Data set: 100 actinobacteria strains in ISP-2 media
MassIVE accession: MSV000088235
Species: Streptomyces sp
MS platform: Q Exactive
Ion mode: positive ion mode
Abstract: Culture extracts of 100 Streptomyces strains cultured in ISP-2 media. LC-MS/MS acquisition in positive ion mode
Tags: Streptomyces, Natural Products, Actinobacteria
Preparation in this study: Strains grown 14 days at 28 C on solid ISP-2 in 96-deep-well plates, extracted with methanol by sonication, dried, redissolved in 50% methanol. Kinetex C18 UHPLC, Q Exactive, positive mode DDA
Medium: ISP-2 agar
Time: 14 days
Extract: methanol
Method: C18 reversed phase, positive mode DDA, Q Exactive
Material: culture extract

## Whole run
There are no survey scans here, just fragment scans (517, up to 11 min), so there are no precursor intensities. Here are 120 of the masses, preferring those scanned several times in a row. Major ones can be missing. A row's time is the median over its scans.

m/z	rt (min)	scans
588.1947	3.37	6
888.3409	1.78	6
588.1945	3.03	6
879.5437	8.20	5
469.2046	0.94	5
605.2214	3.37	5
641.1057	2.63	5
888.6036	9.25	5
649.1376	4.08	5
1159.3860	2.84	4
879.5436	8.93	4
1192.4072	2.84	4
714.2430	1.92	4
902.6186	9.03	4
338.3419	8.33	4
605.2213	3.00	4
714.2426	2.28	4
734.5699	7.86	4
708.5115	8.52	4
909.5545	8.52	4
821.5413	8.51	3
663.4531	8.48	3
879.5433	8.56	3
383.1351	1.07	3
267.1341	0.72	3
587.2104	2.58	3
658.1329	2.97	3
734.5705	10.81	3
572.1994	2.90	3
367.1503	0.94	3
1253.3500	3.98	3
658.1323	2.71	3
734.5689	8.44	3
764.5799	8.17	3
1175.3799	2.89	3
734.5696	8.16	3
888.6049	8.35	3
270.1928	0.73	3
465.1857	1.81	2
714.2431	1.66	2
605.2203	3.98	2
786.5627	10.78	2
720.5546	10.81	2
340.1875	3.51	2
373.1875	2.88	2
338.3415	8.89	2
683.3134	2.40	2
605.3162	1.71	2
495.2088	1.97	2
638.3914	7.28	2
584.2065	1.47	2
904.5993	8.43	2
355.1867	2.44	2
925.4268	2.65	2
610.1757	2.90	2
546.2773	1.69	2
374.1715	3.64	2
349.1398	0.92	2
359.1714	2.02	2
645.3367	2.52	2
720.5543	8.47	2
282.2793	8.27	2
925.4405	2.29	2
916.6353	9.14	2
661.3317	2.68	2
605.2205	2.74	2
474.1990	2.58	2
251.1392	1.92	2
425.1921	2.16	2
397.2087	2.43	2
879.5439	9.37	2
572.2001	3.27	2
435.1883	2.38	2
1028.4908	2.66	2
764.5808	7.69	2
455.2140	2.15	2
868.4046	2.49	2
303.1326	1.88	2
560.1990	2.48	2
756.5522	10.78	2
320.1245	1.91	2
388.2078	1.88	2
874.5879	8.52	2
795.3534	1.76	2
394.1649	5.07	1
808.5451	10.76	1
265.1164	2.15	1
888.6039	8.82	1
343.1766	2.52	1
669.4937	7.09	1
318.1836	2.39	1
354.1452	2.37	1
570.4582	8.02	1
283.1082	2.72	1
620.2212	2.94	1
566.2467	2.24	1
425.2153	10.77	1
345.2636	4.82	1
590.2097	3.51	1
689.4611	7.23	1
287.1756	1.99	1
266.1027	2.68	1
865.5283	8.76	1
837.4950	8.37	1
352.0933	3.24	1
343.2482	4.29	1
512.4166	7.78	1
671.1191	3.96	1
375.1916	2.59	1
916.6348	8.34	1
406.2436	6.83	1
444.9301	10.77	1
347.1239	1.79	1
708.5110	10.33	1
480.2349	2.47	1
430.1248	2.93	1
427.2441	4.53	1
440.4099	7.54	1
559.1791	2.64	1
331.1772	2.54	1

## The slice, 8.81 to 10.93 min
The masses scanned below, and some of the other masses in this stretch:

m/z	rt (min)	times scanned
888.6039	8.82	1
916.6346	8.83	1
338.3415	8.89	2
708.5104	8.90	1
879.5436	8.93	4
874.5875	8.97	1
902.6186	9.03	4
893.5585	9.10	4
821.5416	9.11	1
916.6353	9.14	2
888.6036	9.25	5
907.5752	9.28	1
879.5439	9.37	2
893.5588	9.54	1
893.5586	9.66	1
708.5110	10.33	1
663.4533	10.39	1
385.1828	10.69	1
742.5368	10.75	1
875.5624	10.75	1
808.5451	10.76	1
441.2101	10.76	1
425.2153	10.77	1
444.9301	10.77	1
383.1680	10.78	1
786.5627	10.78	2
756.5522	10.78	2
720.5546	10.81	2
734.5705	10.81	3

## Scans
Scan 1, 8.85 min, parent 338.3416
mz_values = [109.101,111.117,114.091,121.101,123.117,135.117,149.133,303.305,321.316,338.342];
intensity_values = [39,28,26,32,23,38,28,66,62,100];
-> [M+H]+ of C22H43NO. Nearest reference: FA 22:1 amide; the fit is partial. (fatty acid amide).
Peak assignments:
338.342 = precursor
321.316 = C22H41O+ (NH3 lost)
303.305 = C22H39+ (H2O + NH3 lost)
149.133 = C11H17+
135.117 = C10H15+
123.117 = C9H15+
121.101 = C9H13+
114.091 = C6H12NO+
111.117 = C8H15+
109.101 = C8H13+

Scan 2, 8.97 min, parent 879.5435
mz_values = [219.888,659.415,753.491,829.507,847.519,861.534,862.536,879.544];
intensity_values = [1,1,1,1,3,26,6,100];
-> Likely formula C46H80O14 ([M+Na]+, ion C46H80NaO14+). (p = 0.96).
Peak assignments:
879.544 = precursor
861.534 = C46H78NaO13+ (H2O lost)
847.519 = C45H76NaO13+ (CH4O lost)

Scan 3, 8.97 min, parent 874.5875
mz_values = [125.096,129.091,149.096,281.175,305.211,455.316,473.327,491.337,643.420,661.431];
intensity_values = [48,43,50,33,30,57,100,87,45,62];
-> Elutes with scan 2, and together they fit one molecule, C46H80O14, as [M+Na]+ there and [M+NH4]+ here. That would make the ion C46H84NO14+.
Peak assignments:
491.337 = C29H47O6+
473.327 = C29H45O5+
455.316 = C29H43O4+
305.211 = C19H29O3+
281.175 = C16H25O4+
149.096 = C10H13O+
129.091 = C7H13O2+
125.096 = C8H13O+

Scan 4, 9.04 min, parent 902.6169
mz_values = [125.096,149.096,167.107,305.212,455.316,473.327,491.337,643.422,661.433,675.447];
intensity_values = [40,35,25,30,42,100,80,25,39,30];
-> Likely formula C48H84O14 ([M+NH4]+, ion C48H88NO14+). (p = 0.97).
Peak assignments:
491.337 = C29H47O6+
473.327 = C29H45O5+
455.316 = C29H43O4+
305.212 = C19H29O3+
167.107 = C10H15O2+
149.096 = C10H13O+
125.096 = C8H13O+

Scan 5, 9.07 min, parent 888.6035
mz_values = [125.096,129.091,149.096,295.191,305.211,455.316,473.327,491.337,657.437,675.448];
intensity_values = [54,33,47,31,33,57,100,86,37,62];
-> Likely formula C47H82O14 ([M+NH4]+, ion C47H86NO14+). (p = 0.99). Class: Organooxygen compounds.
Peak assignments:
491.337 = C29H47O6+
473.327 = C29H45O5+
455.316 = C29H43O4+
305.211 = C19H29O3+
295.191 = C17H27O4+
149.096 = C10H13O+
129.091 = C7H13O2+
125.096 = C8H13O+

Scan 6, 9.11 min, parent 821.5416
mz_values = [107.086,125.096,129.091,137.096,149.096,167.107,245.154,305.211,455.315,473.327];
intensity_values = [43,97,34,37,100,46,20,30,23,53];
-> Ion formula C46H77O12+; adduct and structure open. (p = 1.00).
Peak assignments:
473.327 = C29H45O5+
455.315 = C29H43O4+
305.211 = C19H29O3+
245.154 = C16H21O2+
167.107 = C10H15O2+
149.096 = C10H13O+
137.096 = C9H13O+
129.091 = C7H13O2+
125.096 = C8H13O+
107.086 = C8H11+

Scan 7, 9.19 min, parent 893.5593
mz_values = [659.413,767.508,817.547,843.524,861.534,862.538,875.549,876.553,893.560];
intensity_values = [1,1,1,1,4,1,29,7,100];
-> Likely formula C47H82O14 ([M+Na]+, ion C47H82NaO14+). (p = 0.96).
Peak assignments:
893.560 = precursor
875.549 = C47H80NaO13+ (H2O lost)
861.534 = C46H78NaO13+ (CH4O lost)

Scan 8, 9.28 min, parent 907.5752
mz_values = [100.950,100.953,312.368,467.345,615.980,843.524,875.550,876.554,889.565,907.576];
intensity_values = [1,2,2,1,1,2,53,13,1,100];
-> Ion formula probably C48H84NaO14+. (p = 0.83).
Peak assignments:
907.576 = precursor
875.550 = C47H80NaO13+ (CH4O lost)

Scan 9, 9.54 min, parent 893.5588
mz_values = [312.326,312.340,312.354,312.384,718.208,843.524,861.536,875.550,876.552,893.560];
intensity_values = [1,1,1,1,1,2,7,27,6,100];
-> Likely formula C47H82O14 ([M+Na]+, ion C47H82NaO14+). This ion alone may not settle the call. (p = 0.87).
Peak assignments:
893.560 = precursor
875.550 = C47H80NaO13+ (H2O lost)
861.536 = C46H78NaO13+ (CH4O lost)

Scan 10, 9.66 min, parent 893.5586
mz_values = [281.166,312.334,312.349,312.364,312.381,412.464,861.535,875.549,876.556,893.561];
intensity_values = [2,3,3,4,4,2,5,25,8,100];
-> Likely formula C47H82O14 ([M+Na]+, ion C47H82NaO14+). A better scan would help confirm this. (p = 0.89).
Peak assignments:
893.561 = precursor
876.556 = C47H81NaO13+•
875.549 = C47H80NaO13+ (H2O lost)
861.535 = C46H78NaO13+ (CH4O lost)

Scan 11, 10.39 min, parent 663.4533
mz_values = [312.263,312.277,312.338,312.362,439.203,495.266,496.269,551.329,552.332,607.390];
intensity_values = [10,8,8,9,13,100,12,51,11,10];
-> Likely Tris(2,4-di-tert-butylphenyl)phosphate, CC(C)(C)c1ccc(OP(=O)(Oc2ccc(C(C)(C)C)cc2C(C)(C)C)Oc2ccc(C(C)(C)C)cc2C(C)(C)C)c(C(C)(C)C)c1 (C42H63O4P, [M+H]+). (p = 0.80). Class: Organic phosphoric acids and derivatives.
Peak assignments:
607.390 = C38H56O4P+ (C4H8 lost)
551.329 = C34H48O4P+ (C8H16 lost)
495.266 = C30H40O4P+ (C12H24 lost)
439.203 = C26H32O4P+
Chance of each structure for C42H63O4P [M+H]+:
Tris(2,4-di-tert-butylphenyl)phosphate, CC(C)(C)c1ccc(OP(=O)(Oc2ccc(C(C)(C)C)cc2C(C)(C)C)Oc2ccc(C(C)(C)C)cc2C(C)(C)C)c(C(C)(C)C)c1 (80%)
something else (20%)

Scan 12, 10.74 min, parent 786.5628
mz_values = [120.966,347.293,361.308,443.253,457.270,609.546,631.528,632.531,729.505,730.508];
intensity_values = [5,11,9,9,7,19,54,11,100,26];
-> Tentatively the lipid PE 36:0;O (C41H82NO9P, [M+Na]+). (p = 0.54).
Peak assignments:
729.505 = C38H75NaO9P+ (C3H7N lost)
609.546 = C38H73O5+ (C3H9NNaO4P lost)
457.270 = C22H43NaO6P+
443.253 = C21H41NaO6P+
361.308 = C22H42NaO2+

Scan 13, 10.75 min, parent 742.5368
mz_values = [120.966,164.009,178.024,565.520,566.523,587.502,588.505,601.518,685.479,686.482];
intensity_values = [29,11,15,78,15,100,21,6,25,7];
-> Likely formula C39H78NO8P ([M+Na]+, ion C39H78NNaO8P+). (p = 0.99). Class: Glycerophospholipids.
Peak assignments:
685.479 = C36H71NaO8P+ (C3H7N lost)
601.518 = C37H70NaO4+ (C2H8NO4P lost)
178.024 = C3H10NNaO4P+
164.009 = C2H8NNaO4P+
Chance of each structure for C39H78NO8P [M+Na]+:
CCCCCCCCCCCCCCCCCC(=O)OCC(COP(=O)(O)OCCNC)OC(=O)CCCCCCCCCCCCCC (18%)
CCCCCCCCCCCCCCCCCC(=O)OC(COC(=O)CCCCCCCCCCCCCC)COP(=O)(O)OCCNC (16%)
something else (66%)

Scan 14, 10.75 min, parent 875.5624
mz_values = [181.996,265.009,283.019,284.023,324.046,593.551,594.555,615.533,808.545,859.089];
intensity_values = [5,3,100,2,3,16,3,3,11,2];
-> Likely formula C44H85O13P ([M+Na]+, ion C44H85NaO13P+). (p = 0.98). Class: Glycerophospholipids.
Peak assignments:
283.019 = C6H13NaO9P+

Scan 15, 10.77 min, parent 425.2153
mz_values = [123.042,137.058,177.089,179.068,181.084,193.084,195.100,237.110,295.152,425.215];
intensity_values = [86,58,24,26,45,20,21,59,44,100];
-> Likely formula C20H34O8 ([M+Na]+, ion C20H34NaO8+). (p = 0.91).
Peak assignments:
425.215 = precursor
295.152 = C14H24NaO5+ (C6H10O3 lost)
237.110 = C11H18NaO4+ (C9H16O4 lost)
195.100 = C9H16NaO3+
193.084 = C9H14NaO3+
181.084 = C8H14NaO3+
179.068 = C8H12NaO3+
177.089 = C9H14NaO2+
137.058 = C6H10NaO2+
123.042 = C5H8NaO2+

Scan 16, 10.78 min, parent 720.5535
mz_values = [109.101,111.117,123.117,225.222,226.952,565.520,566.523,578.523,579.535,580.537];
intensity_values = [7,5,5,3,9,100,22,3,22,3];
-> Comes out with scan 13, and together they fit one molecule, C39H78NO8P, as [M+Na]+ there and [M+H]+ here. The ion is then C39H79NO8P+.
Peak assignments:
579.535 = C37H71O4+ (C2H8NO4P lost)
565.520 = C36H69O4+ (C3H10NO4P lost)
123.117 = C9H15+
111.117 = C8H15+
109.101 = C8H13+

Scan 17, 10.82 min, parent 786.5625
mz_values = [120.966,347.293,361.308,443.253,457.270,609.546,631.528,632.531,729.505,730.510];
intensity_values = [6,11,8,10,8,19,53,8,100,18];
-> Tentatively the lipid PE 36:0;O (C41H82NO9P, [M+Na]+). (p = 0.54).
Peak assignments:
729.505 = C38H75NaO9P+ (C3H7N lost)
457.270 = C22H43NaO6P+
443.253 = C21H41NaO6P+
361.308 = C22H42NaO2+

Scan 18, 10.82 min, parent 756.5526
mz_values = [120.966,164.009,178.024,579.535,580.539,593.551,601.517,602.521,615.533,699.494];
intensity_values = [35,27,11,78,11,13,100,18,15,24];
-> Likely formula C40H80NO8P ([M+Na]+, ion C40H80NNaO8P+). (p = 0.96). Class: Glycerophospholipids.
Peak assignments:
699.494 = C37H73NaO8P+ (C3H7N lost)
615.533 = C38H72NaO4+ (C2H8NO4P lost)
178.024 = C3H10NNaO4P+
164.009 = C2H8NNaO4P+
Chance of each structure for C40H80NO8P [M+Na]+:
PE-NMe(18:0/16:0), CCCCCCCCCCCCCCCCCC(=O)OCC(COP(=O)(O)OCCNC)OC(=O)CCCCCCCCCCCCCCC (26%)
PE-NMe(16:0/18:0), CCCCCCCCCCCCCCCCCC(=O)OC(COC(=O)CCCCCCCCCCCCCCC)COP(=O)(O)OCCNC (20%)
CCCCCCCCCCCCCCCCC(=O)OCC(COP(=O)(O)OCCNC)OC(=O)CCCCCCCCCCCCCCCC (4%)
something else (50%)

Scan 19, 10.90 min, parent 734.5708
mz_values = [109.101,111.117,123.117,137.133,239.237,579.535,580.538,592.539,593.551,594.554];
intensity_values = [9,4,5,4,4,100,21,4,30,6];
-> Comes out with scan 18, and together they fit one molecule, C40H80NO8P, as [M+Na]+ there and [M+H]+ here. Fragments are those of a phosphatidylethanolamine. Mass fits PE 35:0, C40H80NO8P, as [M+H]+. Sum composition; the individual chains are not resolved.
Peak assignments:
593.551 = C38H73O4+ (C2H8NO4P lost)
579.535 = C37H71O4+ (C3H10NO4P lost)
239.237 = C16H31O+
123.117 = C9H15+
111.117 = C8H15+
109.101 = C8H13+

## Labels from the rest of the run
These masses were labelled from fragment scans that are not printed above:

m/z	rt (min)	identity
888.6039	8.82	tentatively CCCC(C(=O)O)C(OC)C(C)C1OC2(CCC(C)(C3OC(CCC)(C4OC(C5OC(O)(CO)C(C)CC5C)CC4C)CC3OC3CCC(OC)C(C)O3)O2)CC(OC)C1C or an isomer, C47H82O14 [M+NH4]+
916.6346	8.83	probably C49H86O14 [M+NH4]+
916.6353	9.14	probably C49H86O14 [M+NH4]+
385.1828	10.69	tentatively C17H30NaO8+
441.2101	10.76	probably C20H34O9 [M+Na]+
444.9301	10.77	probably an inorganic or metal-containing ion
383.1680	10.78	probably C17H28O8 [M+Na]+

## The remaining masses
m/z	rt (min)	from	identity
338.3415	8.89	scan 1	tentatively FA 22:1 amide or an isomer, C22H43NO [M+H]+, usually a lab contaminant
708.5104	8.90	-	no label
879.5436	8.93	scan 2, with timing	probably [M+Na]+ of the molecule that gives 874.5875 (C46H80O14)
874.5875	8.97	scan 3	probably C46H80O14 [M+NH4]+
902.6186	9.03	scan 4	probably C48H84O14 [M+NH4]+
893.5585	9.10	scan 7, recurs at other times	probably C47H82O14 [M+Na]+ (perhaps background, or a peak's tail)
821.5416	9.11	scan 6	C46H77O12+
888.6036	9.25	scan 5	probably C47H82O14 [M+NH4]+
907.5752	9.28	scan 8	tentatively C48H84NaO14+
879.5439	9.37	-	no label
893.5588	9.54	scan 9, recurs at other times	probably C47H82O14 [M+Na]+ (perhaps background, or a peak's tail)
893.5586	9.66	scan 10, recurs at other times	probably C47H82O14 [M+Na]+ (perhaps background, or a peak's tail)
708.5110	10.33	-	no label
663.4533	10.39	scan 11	likely Tris(2,4-di-tert-butylphenyl)phosphate, C42H63O4P [M+H]+, usually a lab contaminant
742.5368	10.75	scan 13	probably C39H78NO8P [M+Na]+
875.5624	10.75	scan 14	probably C44H85O13P [M+Na]+
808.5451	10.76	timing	probably [M+2Na-H]+ of the molecule that gives 786.5627 (tentatively PE 36:0;O)
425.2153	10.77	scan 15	probably C20H34O8 [M+Na]+
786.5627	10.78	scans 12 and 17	tentatively PE 36:0;O, C41H82NO9P [M+Na]+
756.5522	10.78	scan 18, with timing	probably [M+Na]+ of the molecule that gives 734.5705 (PE 35:0)
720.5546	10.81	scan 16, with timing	probably [M+H]+ of the molecule that gives 742.5368 (C39H78NO8P)
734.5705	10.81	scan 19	PE 35:0, C40H80NO8P [M+H]+

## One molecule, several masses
- At 8.97 min, 2 masses probably come from one molecule, C46H80O14: 874.5875 [M+NH4]+ and 879.5436 [M+Na]+.
- At 10.75 min, 2 masses probably come from one molecule, C39H78NO8P: 742.5368 [M+Na]+ and 720.5546 [M+H]+.
- At 10.78 min, 2 masses probably come from one molecule, tentatively PE 36:0;O (C41H82NO9P): 786.5627 [M+Na]+ and 808.5451 [M+2Na-H]+.
- At 10.81 min, 2 masses probably come from one molecule, PE 35:0 (C40H80NO8P): 734.5705 [M+H]+ and 756.5522 [M+Na]+.